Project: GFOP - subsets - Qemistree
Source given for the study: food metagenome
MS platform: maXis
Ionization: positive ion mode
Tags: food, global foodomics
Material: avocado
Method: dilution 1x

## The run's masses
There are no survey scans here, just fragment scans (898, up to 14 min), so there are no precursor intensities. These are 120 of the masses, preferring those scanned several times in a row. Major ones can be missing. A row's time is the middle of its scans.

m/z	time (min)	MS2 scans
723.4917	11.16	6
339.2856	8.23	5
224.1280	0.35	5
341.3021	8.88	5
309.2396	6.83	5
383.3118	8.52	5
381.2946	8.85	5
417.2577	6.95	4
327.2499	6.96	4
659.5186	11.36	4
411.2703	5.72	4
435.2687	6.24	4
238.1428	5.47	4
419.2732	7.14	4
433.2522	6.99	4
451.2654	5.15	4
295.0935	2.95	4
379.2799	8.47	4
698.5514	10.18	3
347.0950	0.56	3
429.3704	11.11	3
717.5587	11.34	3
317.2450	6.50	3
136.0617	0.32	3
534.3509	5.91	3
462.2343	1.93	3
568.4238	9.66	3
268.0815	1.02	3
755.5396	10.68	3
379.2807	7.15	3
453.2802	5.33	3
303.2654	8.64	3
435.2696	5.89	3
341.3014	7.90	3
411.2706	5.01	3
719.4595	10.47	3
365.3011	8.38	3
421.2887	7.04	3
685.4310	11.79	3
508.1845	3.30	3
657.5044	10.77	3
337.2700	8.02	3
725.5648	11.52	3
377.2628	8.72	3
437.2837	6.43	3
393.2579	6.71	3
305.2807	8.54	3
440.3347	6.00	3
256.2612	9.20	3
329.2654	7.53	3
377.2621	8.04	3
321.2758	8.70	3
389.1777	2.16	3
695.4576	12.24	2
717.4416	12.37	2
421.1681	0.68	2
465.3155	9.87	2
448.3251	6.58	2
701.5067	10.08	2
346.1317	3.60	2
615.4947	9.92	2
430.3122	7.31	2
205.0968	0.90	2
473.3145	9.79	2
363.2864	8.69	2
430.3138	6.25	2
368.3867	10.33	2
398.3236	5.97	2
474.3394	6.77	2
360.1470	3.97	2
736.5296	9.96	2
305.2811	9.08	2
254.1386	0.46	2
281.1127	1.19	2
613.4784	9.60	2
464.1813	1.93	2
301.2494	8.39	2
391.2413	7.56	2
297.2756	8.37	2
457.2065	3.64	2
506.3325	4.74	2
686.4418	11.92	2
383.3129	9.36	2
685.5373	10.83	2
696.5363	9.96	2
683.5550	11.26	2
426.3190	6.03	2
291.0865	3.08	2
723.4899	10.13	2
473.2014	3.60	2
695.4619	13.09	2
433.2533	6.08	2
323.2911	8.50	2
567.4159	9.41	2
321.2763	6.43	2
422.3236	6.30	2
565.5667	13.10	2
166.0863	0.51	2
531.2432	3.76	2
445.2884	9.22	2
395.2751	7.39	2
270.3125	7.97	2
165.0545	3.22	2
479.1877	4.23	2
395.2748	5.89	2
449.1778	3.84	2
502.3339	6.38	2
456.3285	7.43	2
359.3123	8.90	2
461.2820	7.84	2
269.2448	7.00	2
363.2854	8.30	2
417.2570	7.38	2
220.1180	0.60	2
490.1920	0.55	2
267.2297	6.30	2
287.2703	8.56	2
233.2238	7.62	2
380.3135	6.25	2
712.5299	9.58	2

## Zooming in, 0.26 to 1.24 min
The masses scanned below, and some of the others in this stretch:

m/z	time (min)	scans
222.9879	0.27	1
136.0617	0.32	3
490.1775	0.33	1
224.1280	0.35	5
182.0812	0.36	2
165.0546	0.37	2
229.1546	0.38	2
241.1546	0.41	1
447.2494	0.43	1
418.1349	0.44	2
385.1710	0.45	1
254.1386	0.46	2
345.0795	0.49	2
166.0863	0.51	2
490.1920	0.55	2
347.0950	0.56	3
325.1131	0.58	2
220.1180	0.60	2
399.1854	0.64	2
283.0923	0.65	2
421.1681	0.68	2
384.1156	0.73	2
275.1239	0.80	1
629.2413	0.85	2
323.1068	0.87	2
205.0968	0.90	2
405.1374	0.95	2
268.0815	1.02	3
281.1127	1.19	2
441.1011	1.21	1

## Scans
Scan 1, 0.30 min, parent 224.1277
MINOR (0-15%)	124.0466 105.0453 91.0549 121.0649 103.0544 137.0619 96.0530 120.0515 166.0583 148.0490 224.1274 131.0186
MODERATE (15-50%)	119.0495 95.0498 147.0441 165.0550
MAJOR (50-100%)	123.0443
Likely tyrosine betaine, C[N+](C)(C)C(Cc1ccc(O)cc1)C(=O)O (C12H18NO3, [M]+). Estimated probability 0.72.
Ranked candidates for C12H18NO3 [M]+: tyrosine betaine, C[N+](C)(C)C(Cc1ccc(O)cc1)C(=O)O: 72%; something else: 28%
Assigned peaks: 224.1274 C12H18NO3+ precursor; 165.0550 C9H9O3+ loss of C3H9N; 147.0441 C9H7O2+; 123.0443 C7H7O2+ loss of C5H11NO; 119.0495 C8H7O+ loss of C4H11NO2; 95.0498 C6H7O+ loss of C6H11NO2

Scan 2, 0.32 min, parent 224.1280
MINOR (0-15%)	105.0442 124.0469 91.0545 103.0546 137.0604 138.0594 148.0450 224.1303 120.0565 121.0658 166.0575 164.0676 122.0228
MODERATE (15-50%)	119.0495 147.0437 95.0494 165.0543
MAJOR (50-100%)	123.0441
Likely tyrosine betaine, C[N+](C)(C)C(Cc1ccc(O)cc1)C(=O)O (C12H18NO3, [M]+). Estimated probability 0.72.
Ranked candidates for C12H18NO3 [M]+: tyrosine betaine, C[N+](C)(C)C(Cc1ccc(O)cc1)C(=O)O: 72%; something else: 28%
Assigned peaks: 224.1303 C12H18NO3+ precursor; 165.0543 C9H9O3+ loss of C3H9N; 147.0437 C9H7O2+; 123.0441 C7H7O2+ loss of C5H11NO; 119.0495 C8H7O+ loss of C4H11NO2; 103.0546 C8H7+ loss of C4H11NO3; 95.0494 C6H7O+ loss of C6H11NO2; 91.0545 C7H7+ benzyl/tropylium

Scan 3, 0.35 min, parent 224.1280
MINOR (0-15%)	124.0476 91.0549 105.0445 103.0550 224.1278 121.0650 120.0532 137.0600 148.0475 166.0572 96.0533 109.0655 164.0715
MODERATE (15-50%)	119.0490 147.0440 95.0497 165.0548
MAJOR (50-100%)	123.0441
Likely tyrosine betaine, C[N+](C)(C)C(Cc1ccc(O)cc1)C(=O)O (C12H18NO3, [M]+). Estimated probability 0.72.
Ranked candidates for C12H18NO3 [M]+: tyrosine betaine, C[N+](C)(C)C(Cc1ccc(O)cc1)C(=O)O: 72%; something else: 28%
Assigned peaks: 224.1278 C12H18NO3+ precursor; 165.0548 C9H9O3+ loss of C3H9N; 147.0440 C9H7O2+; 123.0441 C7H7O2+ loss of C5H11NO; 119.0490 C8H7O+ loss of C4H11NO2; 95.0497 C6H7O+ loss of C6H11NO2; 91.0549 C7H7+ benzyl/tropylium

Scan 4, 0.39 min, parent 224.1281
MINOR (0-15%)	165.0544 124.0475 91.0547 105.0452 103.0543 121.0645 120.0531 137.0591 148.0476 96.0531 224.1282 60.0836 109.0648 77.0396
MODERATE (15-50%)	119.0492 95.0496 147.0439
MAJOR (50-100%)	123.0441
Likely tyrosine betaine, C[N+](C)(C)C(Cc1ccc(O)cc1)C(=O)O (C12H18NO3, [M]+). Estimated probability 0.72.
Ranked candidates for C12H18NO3 [M]+: tyrosine betaine, C[N+](C)(C)C(Cc1ccc(O)cc1)C(=O)O: 72%; something else: 28%
Assigned peaks: 224.1282 C12H18NO3+ precursor; 165.0544 C9H9O3+ loss of C3H9N; 147.0439 C9H7O2+; 123.0441 C7H7O2+ loss of C5H11NO; 119.0492 C8H7O+ loss of C4H11NO2; 95.0496 C6H7O+ loss of C6H11NO2; 91.0547 C7H7+ benzyl/tropylium

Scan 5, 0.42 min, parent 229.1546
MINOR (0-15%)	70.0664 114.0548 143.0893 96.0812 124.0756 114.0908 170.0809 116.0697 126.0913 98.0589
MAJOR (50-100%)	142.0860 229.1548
[M]+ of C11H21N2O3; best candidate, uncertain: Tmap, CC(C(=O)N1CCCC1C(=O)[O-])[N+](C)(C)C. Estimated probability 0.69.
Ranked candidates: Tmap, CC(C(=O)N1CCCC1C(=O)[O-])[N+](C)(C)C as [M]+: 69%; C[N+](C)(C)CCC(=O)N1CCCC1C(=O)O as [M]+ (in silico): 3%; something else: 28%
Assigned peaks: 229.1548 C11H21N2O3+ precursor; 142.0860 C7H12NO2+ loss of C4H9NO; 124.0756 C7H10NO+ loss of C4H11NO2; 114.0548 C5H8NO2+ loss of C6H13NO; 96.0812 C6H10N+ loss of C5H11NO3; 70.0664 C4H8N+ loss of C7H13NO3

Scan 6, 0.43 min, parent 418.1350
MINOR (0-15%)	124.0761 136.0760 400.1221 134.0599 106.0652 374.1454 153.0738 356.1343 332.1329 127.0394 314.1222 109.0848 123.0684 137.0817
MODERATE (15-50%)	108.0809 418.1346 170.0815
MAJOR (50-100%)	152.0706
[M+H]+ of C17H23NO11; probably Cc1ncc(COC2OC(COC(=O)CC(=O)O)C(O)C(O)C2O)c(CO)c1O or a near isomer. Estimated probability 0.74. Class: Pyridines and derivatives.
Assigned peaks: 418.1346 C17H24NO11+ precursor; 400.1221 C17H22NO10+ loss of H2O; 374.1454 C16H24NO9+ loss of CO2; 356.1343 C16H22NO8+ loss of CH2O3; 332.1329 C14H22NO8+ loss of C3H2O3; 170.0815 C8H12NO3+; 152.0706 C8H10NO2+; 136.0760 C8H10NO+; 134.0599 C8H8NO+; 127.0394 C6H7O3+; 124.0761 C7H10NO+; 108.0809 C7H10N+; 106.0652 C7H8N+

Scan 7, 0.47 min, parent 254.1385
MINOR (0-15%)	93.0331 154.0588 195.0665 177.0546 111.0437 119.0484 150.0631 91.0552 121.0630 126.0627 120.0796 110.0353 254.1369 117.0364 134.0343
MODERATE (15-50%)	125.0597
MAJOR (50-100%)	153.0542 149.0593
Ion formula C13H20NO4+; adduct and structure open. Estimated probability 0.99.
Assigned peaks: 254.1369 C13H20NO4+ precursor; 195.0665 C10H11O4+ loss of C3H9N; 177.0546 C10H9O3+; 153.0542 C8H9O3+ loss of C5H11NO; 149.0593 C9H9O2+ loss of C4H11NO2; 125.0597 C7H9O2+ loss of C6H11NO2; 119.0484 C8H7O+ loss of C5H13NO3; 111.0437 C6H7O2+ loss of C7H13NO2; 93.0331 C6H5O+ loss of C7H15NO3; 91.0552 C7H7+ loss of C6H13NO4

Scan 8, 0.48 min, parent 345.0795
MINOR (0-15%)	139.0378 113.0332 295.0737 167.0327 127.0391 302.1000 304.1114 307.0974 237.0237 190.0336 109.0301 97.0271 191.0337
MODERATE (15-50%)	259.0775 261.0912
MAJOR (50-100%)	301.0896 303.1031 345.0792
Tentative composition C12H18NaO10+. Estimated probability 0.60.
Assigned peaks: 345.0792 C12H18NaO10+ precursor; 301.0896 C11H18NaO8+ loss of CO2; 261.0912 C9H18NaO7+ loss of C3O3; 259.0775 C9H16NaO7+ loss of C3H2O3; 191.0337 C10H7O4+; 127.0391 C6H7O3+; 109.0301 C6H5O2+

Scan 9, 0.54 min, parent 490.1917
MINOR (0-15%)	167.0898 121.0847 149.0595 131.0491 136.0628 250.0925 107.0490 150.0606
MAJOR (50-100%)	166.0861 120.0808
Ion formula C21H32NO12+; adduct and structure open. Estimated probability 0.99.
Assigned peaks: 166.0861 C9H12NO2+; 149.0595 C9H9O2+; 131.0491 C9H7O+; 120.0808 C8H10N+

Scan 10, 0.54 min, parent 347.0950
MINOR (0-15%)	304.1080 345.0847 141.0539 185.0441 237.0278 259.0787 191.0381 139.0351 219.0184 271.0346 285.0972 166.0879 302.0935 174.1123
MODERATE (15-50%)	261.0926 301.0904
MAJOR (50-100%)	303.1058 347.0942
Likely formula C12H20O10 ([M+Na]+, ion C12H20NaO10+). Estimated probability 0.72.
Ranked candidates for C12H20O10 [M+Na]+: CC(O)COC1OC(COC(=O)CC(=O)O)C(O)C(O)C1O (in silico): 13%; something else: 87%
Assigned peaks: 347.0942 C12H20NaO10+ precursor; 303.1058 C11H20NaO8+ loss of CO2; 301.0904 C11H18NaO8+ loss of CH2O2; 261.0926 C9H18NaO7+ loss of C3H2O3

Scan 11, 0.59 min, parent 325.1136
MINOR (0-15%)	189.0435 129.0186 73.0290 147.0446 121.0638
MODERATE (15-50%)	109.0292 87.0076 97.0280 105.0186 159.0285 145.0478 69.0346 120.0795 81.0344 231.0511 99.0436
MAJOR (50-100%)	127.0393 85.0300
Comes out with scan 10, and together they fit one molecule, C12H20O10, as [M+Na]+ there and [M+H]+ here. From this scan alone: Formula candidates: C13H17N4O6+, score 0.27. By mass alone: 87.0076 C3H3O3+, 85.0300 C4H5O2+, 73.0290 C3H5O2+.

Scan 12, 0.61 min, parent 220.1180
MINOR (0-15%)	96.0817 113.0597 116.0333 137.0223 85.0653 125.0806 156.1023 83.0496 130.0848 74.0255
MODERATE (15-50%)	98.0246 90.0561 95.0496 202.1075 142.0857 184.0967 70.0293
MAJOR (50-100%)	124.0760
[M+H]+ of C9H17NO5. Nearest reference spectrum pantothenic acid, CC(C)(CO)C(O)C(=O)NCCC(=O)O; the fit is partial, so an isomer is as likely.
Assigned peaks: 202.1075 C9H16NO4+ loss of H2O; 184.0967 C9H14NO3+ loss of 2 H2O; 156.1023 C8H14NO2+ loss of CH2O2 + H2O; 142.0857 C7H12NO2+ loss of C2H6O3; 124.0760 C7H10NO+; 116.0333 C4H6NO3+ loss of C5H12O2; 113.0597 C6H9O2+ loss of C3H9NO3; 98.0246 C4H4NO2+; 96.0817 C6H10N+ loss of C3H8O5; 95.0496 C6H7O+; 90.0561 C3H8NO2+ loss of C6H10O3; 85.0653 C5H9O+ loss of C4H9NO4; 83.0496 C5H7O+ loss of C4H11NO4; 74.0255 C2H4NO2+ loss of C7H14O3; 70.0293 C3H4NO+ loss of C6H14O4

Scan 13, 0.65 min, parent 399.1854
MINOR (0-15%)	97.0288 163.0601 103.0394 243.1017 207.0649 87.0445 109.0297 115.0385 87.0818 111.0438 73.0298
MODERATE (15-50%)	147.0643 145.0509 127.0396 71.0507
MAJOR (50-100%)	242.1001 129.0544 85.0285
Likely formula C16H30O11 ([M+H]+, ion C16H31O11+). Estimated probability 0.98.
Assigned peaks: 207.0649 C11H11O4+; 163.0601 C6H11O5+; 147.0643 C6H11O4+; 145.0509 C6H9O4+; 129.0544 C6H9O3+; 127.0396 C6H7O3+; 115.0385 C5H7O3+; 111.0438 C6H7O2+; 109.0297 C6H5O2+; 103.0394 C4H7O3+; 97.0288 C5H5O2+; 87.0818 C5H11O+; 87.0445 C4H7O2+; 85.0285 C4H5O2+; 73.0298 C3H5O2+; 71.0507 C4H7O+

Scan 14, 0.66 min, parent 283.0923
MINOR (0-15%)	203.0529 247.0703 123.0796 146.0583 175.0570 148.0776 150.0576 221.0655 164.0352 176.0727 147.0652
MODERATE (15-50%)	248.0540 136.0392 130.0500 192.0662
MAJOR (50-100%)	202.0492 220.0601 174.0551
Likely formula C12H14N2O6 ([M+H]+, ion C12H15N2O6+). Estimated probability 0.99. Class: Carboxylic acids and derivatives.
Ranked candidates for C12H14N2O6 [M+H]+: NC(=O)CCC(Nc1c(O)cccc1C(=O)O)C(=O)O (in silico): 20%; Nc1ccc(O)c(C(=O)O)c1C(=O)CCC(N)C(=O)O: 3%; something else: 77%
Assigned peaks: 248.0540 C12H10NO5+ loss of H2O + NH3; 247.0703 C12H11N2O4+ loss of 2 H2O; 220.0601 C11H10NO4+ loss of CH5NO2; 202.0492 C11H8NO3+; 192.0662 C10H10NO3+ loss of C2H5NO3; 174.0551 C10H8NO2+ loss of C2H7NO4; 164.0352 C8H6NO3+ loss of C4H9NO3; 146.0583 C9H8NO+ loss of C3H7NO5; 136.0392 C7H6NO2+ loss of C5H9NO4; 130.0500 C5H8NO3+ loss of C7H7NO3; 123.0796 C8H11O+ loss of C4H4N2O5

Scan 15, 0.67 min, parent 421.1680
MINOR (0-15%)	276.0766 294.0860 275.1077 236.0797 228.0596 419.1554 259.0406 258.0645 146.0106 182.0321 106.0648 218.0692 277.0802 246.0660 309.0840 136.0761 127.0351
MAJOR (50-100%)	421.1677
Comes out with scan 13, and the two masses fit one molecule, C16H30O11, as [M+H]+ there and [M+Na]+ here. That would make the ion C16H30NaO11+.

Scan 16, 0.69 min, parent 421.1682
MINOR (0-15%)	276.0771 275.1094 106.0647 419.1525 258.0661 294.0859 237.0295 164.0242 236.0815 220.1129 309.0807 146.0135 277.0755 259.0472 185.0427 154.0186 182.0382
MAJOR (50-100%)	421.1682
Elutes with scan 13, and together they fit one molecule, C16H30O11, as [M+H]+ there and [M+Na]+ here. So this ion is probably C16H30NaO11+.

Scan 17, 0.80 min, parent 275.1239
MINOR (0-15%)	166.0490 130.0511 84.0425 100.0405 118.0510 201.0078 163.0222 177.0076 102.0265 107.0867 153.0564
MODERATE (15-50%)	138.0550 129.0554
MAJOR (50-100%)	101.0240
Likely formula C11H18N2O6 ([M+H]+, ion C11H19N2O6+). Estimated probability 0.92. Class: Carboxylic acids and derivatives.
Ranked candidates for C11H18N2O6 [M+H]+: CCOC(=O)CCC(=O)NC(CCC(N)=O)C(=O)O (in silico): 16%; something else: 84%
Assigned peaks: 166.0490 C8H8NO3+; 163.0222 C5H7O6+ loss of C6H12N2; 153.0564 C8H9O3+ loss of C3H10N2O3; 138.0550 C7H8NO2+ loss of C4H11NO4; 130.0511 C5H8NO3+ loss of C6H11NO3; 129.0554 C6H9O3+ loss of C5H10N2O3; 118.0510 C4H8NO3+ loss of C7H11NO3; 107.0867 C8H11+ loss of C3H8N2O6; 101.0240 C4H5O3+ loss of C7H14N2O3; 100.0405 C4H6NO2+ loss of C7H13NO4; 84.0425 C4H6NO+ loss of C7H13NO5

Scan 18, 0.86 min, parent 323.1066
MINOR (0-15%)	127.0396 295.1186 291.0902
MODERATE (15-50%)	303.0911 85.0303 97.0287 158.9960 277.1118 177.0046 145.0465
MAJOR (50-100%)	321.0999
Tentative composition C14H20NaO7+. Another ion of the same compound would help confirm this. Much of the strong signal is not assigned to this ion.

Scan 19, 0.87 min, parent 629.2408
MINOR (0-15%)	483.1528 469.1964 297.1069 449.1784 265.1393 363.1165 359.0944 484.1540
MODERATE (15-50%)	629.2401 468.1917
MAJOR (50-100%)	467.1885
Likely formula C27H42O15 ([M+Na]+, ion C27H42NaO15+). Estimated probability 0.95.
Assigned peaks: 629.2401 C27H42NaO15+ precursor; 483.1528 C20H28NaO12+ loss of C7H14O3; 467.1885 C21H32NaO10+ loss of C6H10O5

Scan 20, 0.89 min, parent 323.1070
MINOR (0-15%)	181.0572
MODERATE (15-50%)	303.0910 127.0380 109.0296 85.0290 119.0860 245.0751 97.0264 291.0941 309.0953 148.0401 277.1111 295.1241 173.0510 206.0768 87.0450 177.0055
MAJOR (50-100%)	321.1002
By mass alone: 87.0450 C4H7O2+, 85.0290 C4H5O2+.

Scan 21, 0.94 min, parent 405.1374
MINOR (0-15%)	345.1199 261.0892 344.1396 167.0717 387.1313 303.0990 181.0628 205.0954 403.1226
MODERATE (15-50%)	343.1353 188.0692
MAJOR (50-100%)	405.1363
Formula candidates: C21H22N2NaO5+, score 0.10. Mass differences fit C2H4O2 to 345.1199.

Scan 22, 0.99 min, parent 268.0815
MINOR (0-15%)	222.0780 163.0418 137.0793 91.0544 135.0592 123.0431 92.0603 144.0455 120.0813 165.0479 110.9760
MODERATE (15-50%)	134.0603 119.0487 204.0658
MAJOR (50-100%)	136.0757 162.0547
Likely formula C12H13NO6 ([M+H]+, ion C12H14NO6+). Estimated probability 0.97. Class: Carboxylic acids and derivatives.
Ranked candidates for C12H13NO6 [M+H]+: O=C(O)CC(=O)NC(Cc1ccc(O)cc1)C(=O)O (in silico): 16%; something else: 84%
Assigned peaks: 222.0780 C11H12NO4+ loss of CH2O2; 204.0658 C11H10NO3+ loss of CH2O2 + H2O; 162.0547 C9H8NO2+ loss of C3H6O4; 144.0455 C9H6NO+ loss of C3H8O5; 136.0757 C8H10NO+ loss of C4H4O5; 134.0603 C8H8NO+ loss of C4H6O5; 123.0431 C7H7O2+ loss of C5H7NO4; 120.0813 C8H10N+ loss of C4H4O6; 119.0487 C8H7O+ loss of C4H7NO5; 91.0544 C7H7+ loss of C5H7NO6

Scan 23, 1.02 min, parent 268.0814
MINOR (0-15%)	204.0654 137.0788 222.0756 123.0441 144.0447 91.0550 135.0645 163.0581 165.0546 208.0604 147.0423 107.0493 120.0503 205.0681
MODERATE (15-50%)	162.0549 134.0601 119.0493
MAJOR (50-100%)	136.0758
Likely formula C12H13NO6 ([M+H]+, ion C12H14NO6+). Estimated probability 0.98. Class: Carboxylic acids and derivatives.
Ranked candidates for C12H13NO6 [M+H]+: O=C(O)CC(=O)NC(Cc1ccc(O)cc1)C(=O)O (in silico): 16%; something else: 84%
Assigned peaks: 222.0756 C11H12NO4+ loss of CH2O2; 204.0654 C11H10NO3+ loss of CH2O2 + H2O; 162.0549 C9H8NO2+ loss of C3H6O4; 144.0447 C9H6NO+ loss of C3H8O5; 136.0758 C8H10NO+ loss of C4H4O5; 134.0601 C8H8NO+ loss of C4H6O5; 123.0441 C7H7O2+ loss of C5H7NO4; 119.0493 C8H7O+ loss of C4H7NO5; 91.0550 C7H7+ loss of C5H7NO6

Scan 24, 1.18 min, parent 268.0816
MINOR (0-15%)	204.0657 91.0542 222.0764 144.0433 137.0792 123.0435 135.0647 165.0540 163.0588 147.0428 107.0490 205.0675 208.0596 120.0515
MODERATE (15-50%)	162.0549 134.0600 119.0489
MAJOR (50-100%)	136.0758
Likely formula C12H13NO6 ([M+H]+, ion C12H14NO6+). Estimated probability 0.98.
Ranked candidates for C12H13NO6 [M+H]+: O=C(O)CC(=O)NC(Cc1ccc(O)cc1)C(=O)O (in silico): 16%; something else: 84%
Assigned peaks: 222.0764 C11H12NO4+ loss of CH2O2; 204.0657 C11H10NO3+ loss of CH2O2 + H2O; 162.0549 C9H8NO2+ loss of C3H6O4; 144.0433 C9H6NO+ loss of C3H8O5; 136.0758 C8H10NO+ loss of C4H4O5; 134.0600 C8H8NO+ loss of C4H6O5; 123.0435 C7H7O2+ loss of C5H7NO4; 119.0489 C8H7O+ loss of C4H7NO5; 91.0542 C7H7+ loss of C5H7NO6

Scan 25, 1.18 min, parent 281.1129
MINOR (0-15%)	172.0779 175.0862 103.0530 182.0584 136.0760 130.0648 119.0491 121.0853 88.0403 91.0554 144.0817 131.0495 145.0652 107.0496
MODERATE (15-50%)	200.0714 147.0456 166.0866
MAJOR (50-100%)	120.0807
[M+H]+ of C13H16N2O5. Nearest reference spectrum Asp-Phe, C(N)(CC(=O)O)C(=O)NC(Cc1ccccc1)C(=O)O; the fit is partial, so an isomer is as likely.
Assigned peaks: 200.0714 C12H10NO2+; 182.0584 C12H8NO+; 175.0862 C10H11N2O+ loss of C3H6O4; 166.0866 C9H12NO2+ loss of C4H5NO3; 145.0652 C10H9O+ loss of C3H8N2O4; 144.0817 C10H10N+ loss of C3H7NO5; 131.0495 C9H7O+ loss of C4H10N2O4; 130.0648 C9H8N+ loss of C4H9NO5; 120.0807 C8H10N+ loss of C5H7NO5; 107.0496 C7H7O+ loss of C6H10N2O4; 103.0530 C8H7+ loss of C5H10N2O5; 91.0554 C7H7+ loss of C6H10N2O5; 88.0403 C3H6NO2+ loss of C10H11NO3

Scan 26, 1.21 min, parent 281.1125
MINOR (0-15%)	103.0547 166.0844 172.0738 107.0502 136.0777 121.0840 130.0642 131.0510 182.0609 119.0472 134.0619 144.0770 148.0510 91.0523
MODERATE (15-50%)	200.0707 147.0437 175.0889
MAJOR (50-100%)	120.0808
Formula C13H16N2O5, ion [M+H]+. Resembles Asp-Phe (NC(CC(=O)O)C(=O)NC(Cc1ccccc1)C(=O)O) but not peak for peak; possibly an isomer.
Assigned peaks: 200.0707 C12H10NO2+; 182.0609 C12H8NO+; 172.0738 C11H10NO+ loss of C2H7NO4; 166.0844 C9H12NO2+ loss of C4H5NO3; 130.0642 C9H8N+ loss of C4H9NO5; 120.0808 C8H10N+ loss of C5H7NO5; 107.0502 C7H7O+ loss of C6H10N2O4; 103.0547 C8H7+ loss of C5H10N2O5; 91.0523 C7H7+ loss of C6H10N2O5

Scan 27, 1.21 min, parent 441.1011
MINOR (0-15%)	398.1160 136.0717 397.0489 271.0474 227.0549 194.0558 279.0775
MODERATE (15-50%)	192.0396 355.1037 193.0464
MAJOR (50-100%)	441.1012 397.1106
Likely formula C17H22O12 ([M+Na]+, ion C17H22NaO12+). Estimated probability 0.98. Class: Organooxygen compounds.
Ranked candidates for C17H22O12 [M+Na]+: COc1cc(O)cc(OC)c1OC1OC(COC(=O)CC(=O)O)C(O)C(O)C1O (in silico): 13%; COc1cc(OC2OC(COC(=O)CC(=O)O)C(O)C(O)C2O)cc(OC)c1O (in silico): 11%; something else: 76%
Assigned peaks: 441.1012 C17H22NaO12+ precursor; 397.1106 C16H22NaO10+ loss of CO2; 271.0474 C11H11O8+ loss of C6H11NaO4; 193.0464 C8H10NaO4+

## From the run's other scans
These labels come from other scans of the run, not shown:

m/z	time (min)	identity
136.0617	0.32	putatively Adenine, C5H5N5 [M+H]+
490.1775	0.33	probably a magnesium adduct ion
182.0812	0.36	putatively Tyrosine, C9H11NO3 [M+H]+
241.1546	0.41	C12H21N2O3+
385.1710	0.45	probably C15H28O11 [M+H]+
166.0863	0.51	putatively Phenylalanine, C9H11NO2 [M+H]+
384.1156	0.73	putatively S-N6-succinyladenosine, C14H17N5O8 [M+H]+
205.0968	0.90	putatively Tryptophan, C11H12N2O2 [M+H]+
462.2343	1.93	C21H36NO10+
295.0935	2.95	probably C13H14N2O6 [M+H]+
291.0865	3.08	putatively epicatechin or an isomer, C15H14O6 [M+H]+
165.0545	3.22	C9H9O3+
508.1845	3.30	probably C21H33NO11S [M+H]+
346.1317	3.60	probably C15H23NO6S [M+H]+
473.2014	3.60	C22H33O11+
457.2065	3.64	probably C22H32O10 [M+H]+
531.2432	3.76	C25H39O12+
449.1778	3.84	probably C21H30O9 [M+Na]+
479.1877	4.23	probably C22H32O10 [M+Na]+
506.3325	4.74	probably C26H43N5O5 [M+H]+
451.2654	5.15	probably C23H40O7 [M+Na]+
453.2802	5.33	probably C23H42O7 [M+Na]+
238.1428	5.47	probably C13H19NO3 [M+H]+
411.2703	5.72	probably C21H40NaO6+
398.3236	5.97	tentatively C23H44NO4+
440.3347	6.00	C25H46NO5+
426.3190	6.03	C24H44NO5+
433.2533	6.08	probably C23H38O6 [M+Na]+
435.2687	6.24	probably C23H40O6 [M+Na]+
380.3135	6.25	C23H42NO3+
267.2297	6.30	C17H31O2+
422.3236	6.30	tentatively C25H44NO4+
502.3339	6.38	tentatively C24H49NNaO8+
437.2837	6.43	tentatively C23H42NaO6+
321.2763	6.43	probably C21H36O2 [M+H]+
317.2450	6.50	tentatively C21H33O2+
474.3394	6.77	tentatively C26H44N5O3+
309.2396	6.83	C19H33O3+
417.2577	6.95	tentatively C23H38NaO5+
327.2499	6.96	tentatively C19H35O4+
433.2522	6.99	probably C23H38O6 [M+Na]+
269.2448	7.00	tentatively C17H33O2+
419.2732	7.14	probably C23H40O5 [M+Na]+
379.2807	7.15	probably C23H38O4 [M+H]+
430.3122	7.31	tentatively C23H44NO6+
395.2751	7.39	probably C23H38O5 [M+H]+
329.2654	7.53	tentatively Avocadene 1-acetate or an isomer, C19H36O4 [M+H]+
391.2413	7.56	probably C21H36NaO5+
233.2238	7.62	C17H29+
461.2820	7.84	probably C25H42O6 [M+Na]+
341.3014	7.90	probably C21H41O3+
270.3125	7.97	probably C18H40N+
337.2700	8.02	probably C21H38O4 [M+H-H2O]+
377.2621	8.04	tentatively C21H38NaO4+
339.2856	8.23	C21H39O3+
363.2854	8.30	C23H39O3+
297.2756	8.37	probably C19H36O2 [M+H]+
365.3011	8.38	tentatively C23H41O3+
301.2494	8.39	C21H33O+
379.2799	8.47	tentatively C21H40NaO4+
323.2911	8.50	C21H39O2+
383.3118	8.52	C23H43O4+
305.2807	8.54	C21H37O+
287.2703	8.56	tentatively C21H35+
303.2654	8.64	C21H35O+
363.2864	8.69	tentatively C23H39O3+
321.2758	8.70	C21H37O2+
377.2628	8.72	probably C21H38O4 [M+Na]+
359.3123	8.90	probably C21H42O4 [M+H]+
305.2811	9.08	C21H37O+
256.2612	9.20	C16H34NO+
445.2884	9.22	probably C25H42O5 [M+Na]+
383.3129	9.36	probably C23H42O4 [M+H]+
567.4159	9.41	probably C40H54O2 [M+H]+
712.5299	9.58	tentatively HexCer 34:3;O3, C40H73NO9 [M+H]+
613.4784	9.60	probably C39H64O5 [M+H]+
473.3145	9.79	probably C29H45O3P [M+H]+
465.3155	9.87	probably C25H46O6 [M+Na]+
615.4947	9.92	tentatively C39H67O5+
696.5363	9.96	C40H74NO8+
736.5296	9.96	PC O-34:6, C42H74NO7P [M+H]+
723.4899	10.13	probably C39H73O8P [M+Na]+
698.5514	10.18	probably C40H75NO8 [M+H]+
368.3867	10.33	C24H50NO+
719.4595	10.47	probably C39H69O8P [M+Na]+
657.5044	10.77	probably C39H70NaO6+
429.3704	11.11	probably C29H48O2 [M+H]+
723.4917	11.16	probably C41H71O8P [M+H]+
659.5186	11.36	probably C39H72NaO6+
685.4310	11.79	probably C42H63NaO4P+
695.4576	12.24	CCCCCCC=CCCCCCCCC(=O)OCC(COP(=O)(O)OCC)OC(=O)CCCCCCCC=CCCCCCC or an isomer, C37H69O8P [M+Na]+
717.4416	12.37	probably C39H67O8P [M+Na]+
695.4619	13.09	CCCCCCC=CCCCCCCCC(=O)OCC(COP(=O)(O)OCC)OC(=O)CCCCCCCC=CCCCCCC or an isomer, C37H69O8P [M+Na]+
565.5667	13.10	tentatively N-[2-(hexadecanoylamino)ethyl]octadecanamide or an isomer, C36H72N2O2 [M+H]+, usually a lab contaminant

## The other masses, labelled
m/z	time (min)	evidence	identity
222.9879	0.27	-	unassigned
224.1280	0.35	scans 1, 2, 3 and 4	likely tyrosine betaine, C12H18NO3 [M]+
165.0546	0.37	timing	probably [M+H-NH3]+ of the molecule that gives 182.0812 (putatively Tyrosine)
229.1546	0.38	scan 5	tentatively Tmap, C11H21N2O3 [M]+
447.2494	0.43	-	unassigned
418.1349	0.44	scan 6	likely Cc1ncc(COC2OC(COC(=O)CC(=O)O)C(O)C(O)C2O)c(CO)c1O or an isomer, C17H23NO11 [M+H]+
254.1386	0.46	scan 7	C13H20NO4+
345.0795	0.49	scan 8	tentatively C12H18NaO10+
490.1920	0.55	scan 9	C21H32NO12+
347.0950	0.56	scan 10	probably C12H20O10 [M+Na]+
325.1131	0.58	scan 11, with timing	probably [M+H]+ of the molecule that gives 347.0950 (C12H20O10)
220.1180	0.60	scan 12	tentatively pantothenic acid or an isomer, C9H17NO5 [M+H]+
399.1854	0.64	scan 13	probably C16H30O11 [M+H]+
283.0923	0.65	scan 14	probably C12H14N2O6 [M+H]+
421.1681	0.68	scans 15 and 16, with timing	probably [M+Na]+ of the molecule that gives 399.1854 (C16H30O11)
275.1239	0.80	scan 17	probably C11H18N2O6 [M+H]+
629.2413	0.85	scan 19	probably C27H42O15 [M+Na]+
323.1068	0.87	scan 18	tentatively C14H20NaO7+ (the spectrum may be mixed)
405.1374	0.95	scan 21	unassigned
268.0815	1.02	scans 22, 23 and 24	probably C12H13NO6 [M+H]+
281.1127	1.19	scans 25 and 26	tentatively Asp-Phe or an isomer, C13H16N2O5 [M+H]+
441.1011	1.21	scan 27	probably C17H22O12 [M+Na]+
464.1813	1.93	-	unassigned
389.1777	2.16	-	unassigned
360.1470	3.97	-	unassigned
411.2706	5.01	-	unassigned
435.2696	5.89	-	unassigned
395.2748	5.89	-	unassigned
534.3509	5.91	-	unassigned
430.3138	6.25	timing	probably [M+NH4]+ of the molecule that gives 435.2687 (C23H40O6)
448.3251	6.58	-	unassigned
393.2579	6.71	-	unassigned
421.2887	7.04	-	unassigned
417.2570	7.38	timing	probably [M+Na]+ of the molecule that gives 395.2751 (C23H38O5)
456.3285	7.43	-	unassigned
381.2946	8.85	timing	probably [M+Na]+ of the molecule that gives 359.3123 (C21H42O4)
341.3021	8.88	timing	probably [M+H-H2O]+ of the molecule that gives 359.3123 (C21H42O4)
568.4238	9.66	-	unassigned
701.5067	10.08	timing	probably [M+H]+ of the molecule that gives 723.4899 (C39H73O8P)
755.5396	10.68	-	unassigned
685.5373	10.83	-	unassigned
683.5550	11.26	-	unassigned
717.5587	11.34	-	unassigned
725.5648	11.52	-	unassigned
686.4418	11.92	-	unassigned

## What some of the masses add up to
- At 0.36 min, 2 masses probably come from one molecule, putatively Tyrosine (C9H11NO3): 182.0812 [M+H]+ and 165.0546 [M+H-NH3]+.
- At 0.56 min, 2 masses probably come from one molecule, C12H20O10: 347.0950 [M+Na]+ and 325.1131 [M+H]+.
- At 0.64 min, 2 masses probably come from one molecule, C16H30O11: 399.1854 [M+H]+ and 421.1681 [M+Na]+.
- At 6.24 min, 2 masses probably come from one molecule, C23H40O6: 435.2687 [M+Na]+ and 430.3138 [M+NH4]+.
- At 7.39 min, 2 masses probably come from one molecule, C23H38O5: 395.2751 [M+H]+ and 417.2570 [M+Na]+.
- At 8.90 min, 3 masses probably come from one molecule, C21H42O4: 359.3123 [M+H]+, 381.2946 [M+Na]+ and 341.3021 [M+H-H2O]+.
- At 10.13 min, 2 masses probably come from one molecule, C39H73O8P: 723.4899 [M+Na]+ and 701.5067 [M+H]+.